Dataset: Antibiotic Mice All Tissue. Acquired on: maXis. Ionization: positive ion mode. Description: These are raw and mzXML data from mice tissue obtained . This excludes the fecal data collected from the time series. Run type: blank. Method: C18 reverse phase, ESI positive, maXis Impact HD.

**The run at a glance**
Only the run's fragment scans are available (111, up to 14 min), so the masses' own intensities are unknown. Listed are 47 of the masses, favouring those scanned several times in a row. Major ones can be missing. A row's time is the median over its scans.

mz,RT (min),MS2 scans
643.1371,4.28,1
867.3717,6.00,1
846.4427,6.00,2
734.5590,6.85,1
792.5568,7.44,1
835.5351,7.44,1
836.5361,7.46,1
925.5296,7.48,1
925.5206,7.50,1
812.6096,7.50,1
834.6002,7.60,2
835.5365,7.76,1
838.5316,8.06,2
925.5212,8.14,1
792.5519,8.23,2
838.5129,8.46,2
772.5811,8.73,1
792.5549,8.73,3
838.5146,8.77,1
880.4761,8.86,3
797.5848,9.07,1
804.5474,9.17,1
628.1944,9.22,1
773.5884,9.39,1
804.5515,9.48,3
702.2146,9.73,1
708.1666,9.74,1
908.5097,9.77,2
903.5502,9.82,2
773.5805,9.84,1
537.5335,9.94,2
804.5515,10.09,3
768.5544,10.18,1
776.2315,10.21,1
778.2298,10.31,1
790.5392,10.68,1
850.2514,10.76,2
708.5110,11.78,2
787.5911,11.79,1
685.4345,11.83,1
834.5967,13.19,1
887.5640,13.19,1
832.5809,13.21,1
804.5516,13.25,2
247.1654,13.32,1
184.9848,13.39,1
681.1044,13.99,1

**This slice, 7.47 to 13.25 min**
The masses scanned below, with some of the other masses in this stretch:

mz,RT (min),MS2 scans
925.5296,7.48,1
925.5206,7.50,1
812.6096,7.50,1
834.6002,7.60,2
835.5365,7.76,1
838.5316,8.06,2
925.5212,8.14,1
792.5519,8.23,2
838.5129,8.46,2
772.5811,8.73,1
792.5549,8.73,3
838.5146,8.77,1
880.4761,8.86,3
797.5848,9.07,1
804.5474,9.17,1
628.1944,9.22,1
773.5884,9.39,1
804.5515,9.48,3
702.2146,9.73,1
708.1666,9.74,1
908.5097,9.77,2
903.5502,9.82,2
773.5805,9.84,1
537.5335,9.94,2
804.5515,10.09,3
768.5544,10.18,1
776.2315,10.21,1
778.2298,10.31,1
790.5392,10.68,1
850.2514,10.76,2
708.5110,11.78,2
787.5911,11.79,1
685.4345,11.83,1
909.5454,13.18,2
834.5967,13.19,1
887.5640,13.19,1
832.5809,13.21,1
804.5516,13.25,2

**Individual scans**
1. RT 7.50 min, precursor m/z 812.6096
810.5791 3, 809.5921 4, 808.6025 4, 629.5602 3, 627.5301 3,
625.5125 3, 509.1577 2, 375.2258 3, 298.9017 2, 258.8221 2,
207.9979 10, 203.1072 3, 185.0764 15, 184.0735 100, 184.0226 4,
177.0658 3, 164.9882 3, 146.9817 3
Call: Tentative composition C46H87NO8P+.

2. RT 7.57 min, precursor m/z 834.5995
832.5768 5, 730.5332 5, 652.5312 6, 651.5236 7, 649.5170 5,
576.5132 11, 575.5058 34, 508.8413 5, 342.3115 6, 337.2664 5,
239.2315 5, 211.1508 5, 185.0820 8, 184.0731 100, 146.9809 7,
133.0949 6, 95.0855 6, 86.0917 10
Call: [M+H]+ of PC 40:6, C48H84NO8P.
Peaks:
- 95.0855 = C7H11+

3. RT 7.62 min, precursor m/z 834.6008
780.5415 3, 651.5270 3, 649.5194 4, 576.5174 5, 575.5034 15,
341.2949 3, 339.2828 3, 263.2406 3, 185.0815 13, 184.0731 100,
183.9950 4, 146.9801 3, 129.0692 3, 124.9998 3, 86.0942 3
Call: Ion C48H85NO8P+, likely [M+H]+ of C48H84NO8P; structure open. Likely class: Glycerophospholipids.
Peaks:
- 185.0815 = C9H13O4+
- 575.5034 = C37H67O4+

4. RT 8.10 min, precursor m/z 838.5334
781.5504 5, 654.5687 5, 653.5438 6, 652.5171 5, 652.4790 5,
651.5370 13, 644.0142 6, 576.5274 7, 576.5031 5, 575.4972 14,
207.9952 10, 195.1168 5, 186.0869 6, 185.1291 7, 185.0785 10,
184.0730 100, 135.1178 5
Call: Formula only (level 4): ion C49H77NO8P+; adduct uncertain.
Peaks:
- 195.1168 = C15H15+

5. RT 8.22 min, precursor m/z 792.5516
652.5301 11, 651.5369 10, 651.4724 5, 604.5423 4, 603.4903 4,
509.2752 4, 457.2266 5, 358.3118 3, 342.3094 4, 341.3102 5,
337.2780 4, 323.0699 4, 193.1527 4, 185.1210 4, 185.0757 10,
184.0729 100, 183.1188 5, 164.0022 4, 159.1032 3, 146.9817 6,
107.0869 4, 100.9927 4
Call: Ion formula C45H79NO8P+; adduct and structure open.
Peaks:
- 651.4724 = C38H68O6P+
- 651.5369 = C43H71O4+

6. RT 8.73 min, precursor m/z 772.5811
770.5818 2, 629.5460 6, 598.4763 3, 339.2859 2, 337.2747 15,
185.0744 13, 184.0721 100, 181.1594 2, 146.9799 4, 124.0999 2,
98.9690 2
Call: Tentative composition C43H83NO8P+.
Peaks:
- 337.2747 = C21H37O3+
- 629.5460 = C41H73O4+

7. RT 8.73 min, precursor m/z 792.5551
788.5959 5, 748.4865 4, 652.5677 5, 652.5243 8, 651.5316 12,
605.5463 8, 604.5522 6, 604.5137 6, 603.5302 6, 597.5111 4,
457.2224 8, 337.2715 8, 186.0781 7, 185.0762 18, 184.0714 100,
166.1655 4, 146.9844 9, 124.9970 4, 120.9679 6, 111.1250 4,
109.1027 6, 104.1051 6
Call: Ion formula C45H79NO8P+; adduct and structure open.
Peaks:
- 120.9679 = C2H2O4P+
- 146.9844 = C4H4O4P+
- 337.2715 = C21H37O3+
- 603.5302 = C39H71O4+
- 605.5463 = C39H73O4+
- 652.5677 = C43H74NO3+
- 748.4865 = C42H71NO8P+ (C3H8 lost)

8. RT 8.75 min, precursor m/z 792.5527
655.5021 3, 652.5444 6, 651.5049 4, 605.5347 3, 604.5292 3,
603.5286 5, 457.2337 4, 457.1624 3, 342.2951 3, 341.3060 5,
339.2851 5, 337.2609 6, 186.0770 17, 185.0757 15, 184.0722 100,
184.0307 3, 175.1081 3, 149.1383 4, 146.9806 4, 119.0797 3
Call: Tentative composition C45H79NO8P+.
Peaks:
- 341.3060 = C21H41O3+
- 652.5444 = C39H75NO4P+

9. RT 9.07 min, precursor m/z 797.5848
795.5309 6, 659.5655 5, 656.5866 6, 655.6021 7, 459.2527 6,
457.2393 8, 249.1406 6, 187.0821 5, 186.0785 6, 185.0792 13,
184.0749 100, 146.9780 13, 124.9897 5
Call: Probably PC 36:5, C44H78NO8P, as [M+NH4]+.
Peaks:
- 459.2527 = C23H40O7P+

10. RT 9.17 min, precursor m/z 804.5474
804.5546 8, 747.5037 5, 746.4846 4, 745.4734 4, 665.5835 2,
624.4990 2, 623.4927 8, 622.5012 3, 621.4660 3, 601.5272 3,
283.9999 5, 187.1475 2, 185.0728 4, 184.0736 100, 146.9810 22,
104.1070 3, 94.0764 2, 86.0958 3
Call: [M+H]+ of PC 38:7, C46H78NO8P.

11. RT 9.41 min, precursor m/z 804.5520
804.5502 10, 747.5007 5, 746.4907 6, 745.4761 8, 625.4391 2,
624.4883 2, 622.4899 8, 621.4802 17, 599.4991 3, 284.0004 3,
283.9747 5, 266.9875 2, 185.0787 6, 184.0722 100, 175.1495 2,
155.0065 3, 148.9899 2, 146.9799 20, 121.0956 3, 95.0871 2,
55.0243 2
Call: [M+H]+ of PC 38:7, C46H78NO8P.
Peaks:
- 745.4761 = C43H70O8P+ (C3H9N lost)
- 804.5502 = C46H79NO8P+ (precursor)

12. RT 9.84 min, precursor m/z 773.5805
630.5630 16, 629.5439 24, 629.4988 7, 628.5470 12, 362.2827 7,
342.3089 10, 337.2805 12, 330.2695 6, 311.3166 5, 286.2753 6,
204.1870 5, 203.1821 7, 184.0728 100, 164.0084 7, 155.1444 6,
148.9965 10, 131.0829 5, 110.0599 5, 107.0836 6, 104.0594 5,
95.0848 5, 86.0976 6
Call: Probably PC 34:3, C42H78NO8P, as [M+NH4]+.
Peaks:
- 95.0848 = C7H11+
- 110.0599 = C6H8NO+
- 286.2753 = C17H36NO2+

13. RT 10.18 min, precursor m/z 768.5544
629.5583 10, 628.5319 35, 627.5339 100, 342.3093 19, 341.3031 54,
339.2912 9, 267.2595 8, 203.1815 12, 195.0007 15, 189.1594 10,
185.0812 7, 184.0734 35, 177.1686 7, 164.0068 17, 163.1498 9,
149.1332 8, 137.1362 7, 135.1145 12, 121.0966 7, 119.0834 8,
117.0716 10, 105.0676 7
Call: Ion formula C43H79NO8P+; adduct and structure open.
Peaks:
- 149.1332 = C11H17+
- 185.0812 = C9H13O4+
- 341.3031 = C21H41O3+
- 627.5339 = C41H71O4+
- 628.5319 = C40H70NO4+

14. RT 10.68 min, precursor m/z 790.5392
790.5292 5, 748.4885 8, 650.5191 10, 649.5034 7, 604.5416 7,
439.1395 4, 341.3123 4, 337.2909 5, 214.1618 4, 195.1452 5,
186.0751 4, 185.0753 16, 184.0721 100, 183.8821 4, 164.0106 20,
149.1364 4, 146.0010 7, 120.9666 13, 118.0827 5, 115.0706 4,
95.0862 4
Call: Ion formula C45H77NO8P+; adduct and structure open. Likely class: Glycerophospholipids.
Peaks:
- 95.0862 = C7H11+
- 146.0010 = C4H5NO3P+
- 164.0106 = C4H7NO4P+
- 337.2909 = C25H37+
- 748.4885 = C42H71NO8P+ (C3H6 lost)
- 790.5292 = C45H77NO8P+ (precursor)

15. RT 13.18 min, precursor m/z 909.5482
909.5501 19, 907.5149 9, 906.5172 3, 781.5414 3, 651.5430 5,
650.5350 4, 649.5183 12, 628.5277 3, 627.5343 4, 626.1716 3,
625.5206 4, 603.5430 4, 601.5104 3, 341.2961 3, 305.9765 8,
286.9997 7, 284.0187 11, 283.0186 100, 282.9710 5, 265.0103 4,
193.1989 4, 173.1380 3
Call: A weak lead: PI 38:4, C47H83O13P, [M+Na]+.

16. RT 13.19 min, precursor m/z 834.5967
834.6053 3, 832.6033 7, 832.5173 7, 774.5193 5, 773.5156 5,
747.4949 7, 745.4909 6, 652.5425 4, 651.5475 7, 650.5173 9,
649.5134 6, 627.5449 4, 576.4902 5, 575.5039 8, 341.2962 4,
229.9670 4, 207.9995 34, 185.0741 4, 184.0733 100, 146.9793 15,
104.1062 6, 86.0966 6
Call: Ion C48H85NO8P+, likely [M+H]+ of C48H84NO8P; structure open. Likely class: Glycerophospholipids.
Peaks:
- 86.0966 = C5H12N+
- 104.1062 = C5H14NO+
- 207.9995 = C5H7NO6P+
- 575.5039 = C37H67O4+
- 747.4949 = C43H72O8P+ (C5H13N lost)
- 834.6053 = C48H85NO8P+ (precursor)

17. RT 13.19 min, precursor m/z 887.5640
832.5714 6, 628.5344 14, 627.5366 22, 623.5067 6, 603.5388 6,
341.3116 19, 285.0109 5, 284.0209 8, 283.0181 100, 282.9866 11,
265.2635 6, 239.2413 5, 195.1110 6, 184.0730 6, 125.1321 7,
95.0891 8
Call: Appears at about the same time as scan 15, and together they fit one molecule, C47H83O13P, as [M+Na]+ there and [M+H]+ here. The ion is then C47H84O13P+.

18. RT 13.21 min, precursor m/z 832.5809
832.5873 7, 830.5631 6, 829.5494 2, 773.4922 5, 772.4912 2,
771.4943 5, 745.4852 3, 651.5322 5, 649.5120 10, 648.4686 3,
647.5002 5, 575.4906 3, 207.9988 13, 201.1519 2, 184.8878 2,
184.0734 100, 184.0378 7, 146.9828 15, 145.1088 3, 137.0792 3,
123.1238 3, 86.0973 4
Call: Ion C48H83NO8P+, likely [M+H]+ of C48H82NO8P; structure open.
Peaks:
- 146.9828 = C4H4O4P+
- 207.9988 = C5H7NO6P+
- 832.5873 = C48H83NO8P+ (precursor)

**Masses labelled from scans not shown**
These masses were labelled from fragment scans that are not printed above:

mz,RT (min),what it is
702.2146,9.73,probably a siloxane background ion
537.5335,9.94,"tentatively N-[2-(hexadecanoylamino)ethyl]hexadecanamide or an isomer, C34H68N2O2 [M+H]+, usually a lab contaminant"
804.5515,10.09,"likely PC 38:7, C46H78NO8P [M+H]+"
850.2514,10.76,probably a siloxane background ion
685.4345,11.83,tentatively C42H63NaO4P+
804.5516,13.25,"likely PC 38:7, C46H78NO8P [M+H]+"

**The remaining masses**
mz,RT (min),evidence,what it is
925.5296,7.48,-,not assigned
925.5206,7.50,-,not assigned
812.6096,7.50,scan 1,tentatively C46H87NO8P+
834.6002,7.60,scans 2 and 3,"PC 40:6, C48H84NO8P [M+H]+"
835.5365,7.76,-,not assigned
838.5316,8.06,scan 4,C49H77NO8P+
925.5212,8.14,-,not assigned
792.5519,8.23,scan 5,C45H79NO8P+
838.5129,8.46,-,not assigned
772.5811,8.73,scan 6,tentatively C43H83NO8P+
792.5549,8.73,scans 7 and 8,C45H79NO8P+
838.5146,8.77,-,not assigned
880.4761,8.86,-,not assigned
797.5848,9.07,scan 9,"likely PC 36:5, C44H78NO8P [M+NH4]+"
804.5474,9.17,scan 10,"PC 38:7, C46H78NO8P [M+H]+"
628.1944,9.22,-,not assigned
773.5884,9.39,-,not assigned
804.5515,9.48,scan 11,"PC 38:7, C46H78NO8P [M+H]+"
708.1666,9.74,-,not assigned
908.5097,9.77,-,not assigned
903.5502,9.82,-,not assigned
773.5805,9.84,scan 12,"likely PC 34:3, C42H78NO8P [M+NH4]+"
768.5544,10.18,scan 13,C43H79NO8P+
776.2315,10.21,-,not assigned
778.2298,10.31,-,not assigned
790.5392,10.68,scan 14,C45H77NO8P+
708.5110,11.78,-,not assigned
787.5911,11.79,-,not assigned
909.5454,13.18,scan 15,"tentatively PI 38:4, C47H83O13P [M+Na]+"
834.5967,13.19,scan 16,probably C48H84NO8P [M+H]+
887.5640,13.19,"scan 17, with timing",probably [M+H]+ of the molecule that gives 909.5454 (tentatively PI 38:4)
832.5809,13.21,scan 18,probably C48H82NO8P [M+H]+

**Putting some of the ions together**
- At 13.18 min, 2 masses probably come from one molecule, tentatively PI 38:4 (C47H83O13P): 909.5454 [M+Na]+ and 887.5640 [M+H]+.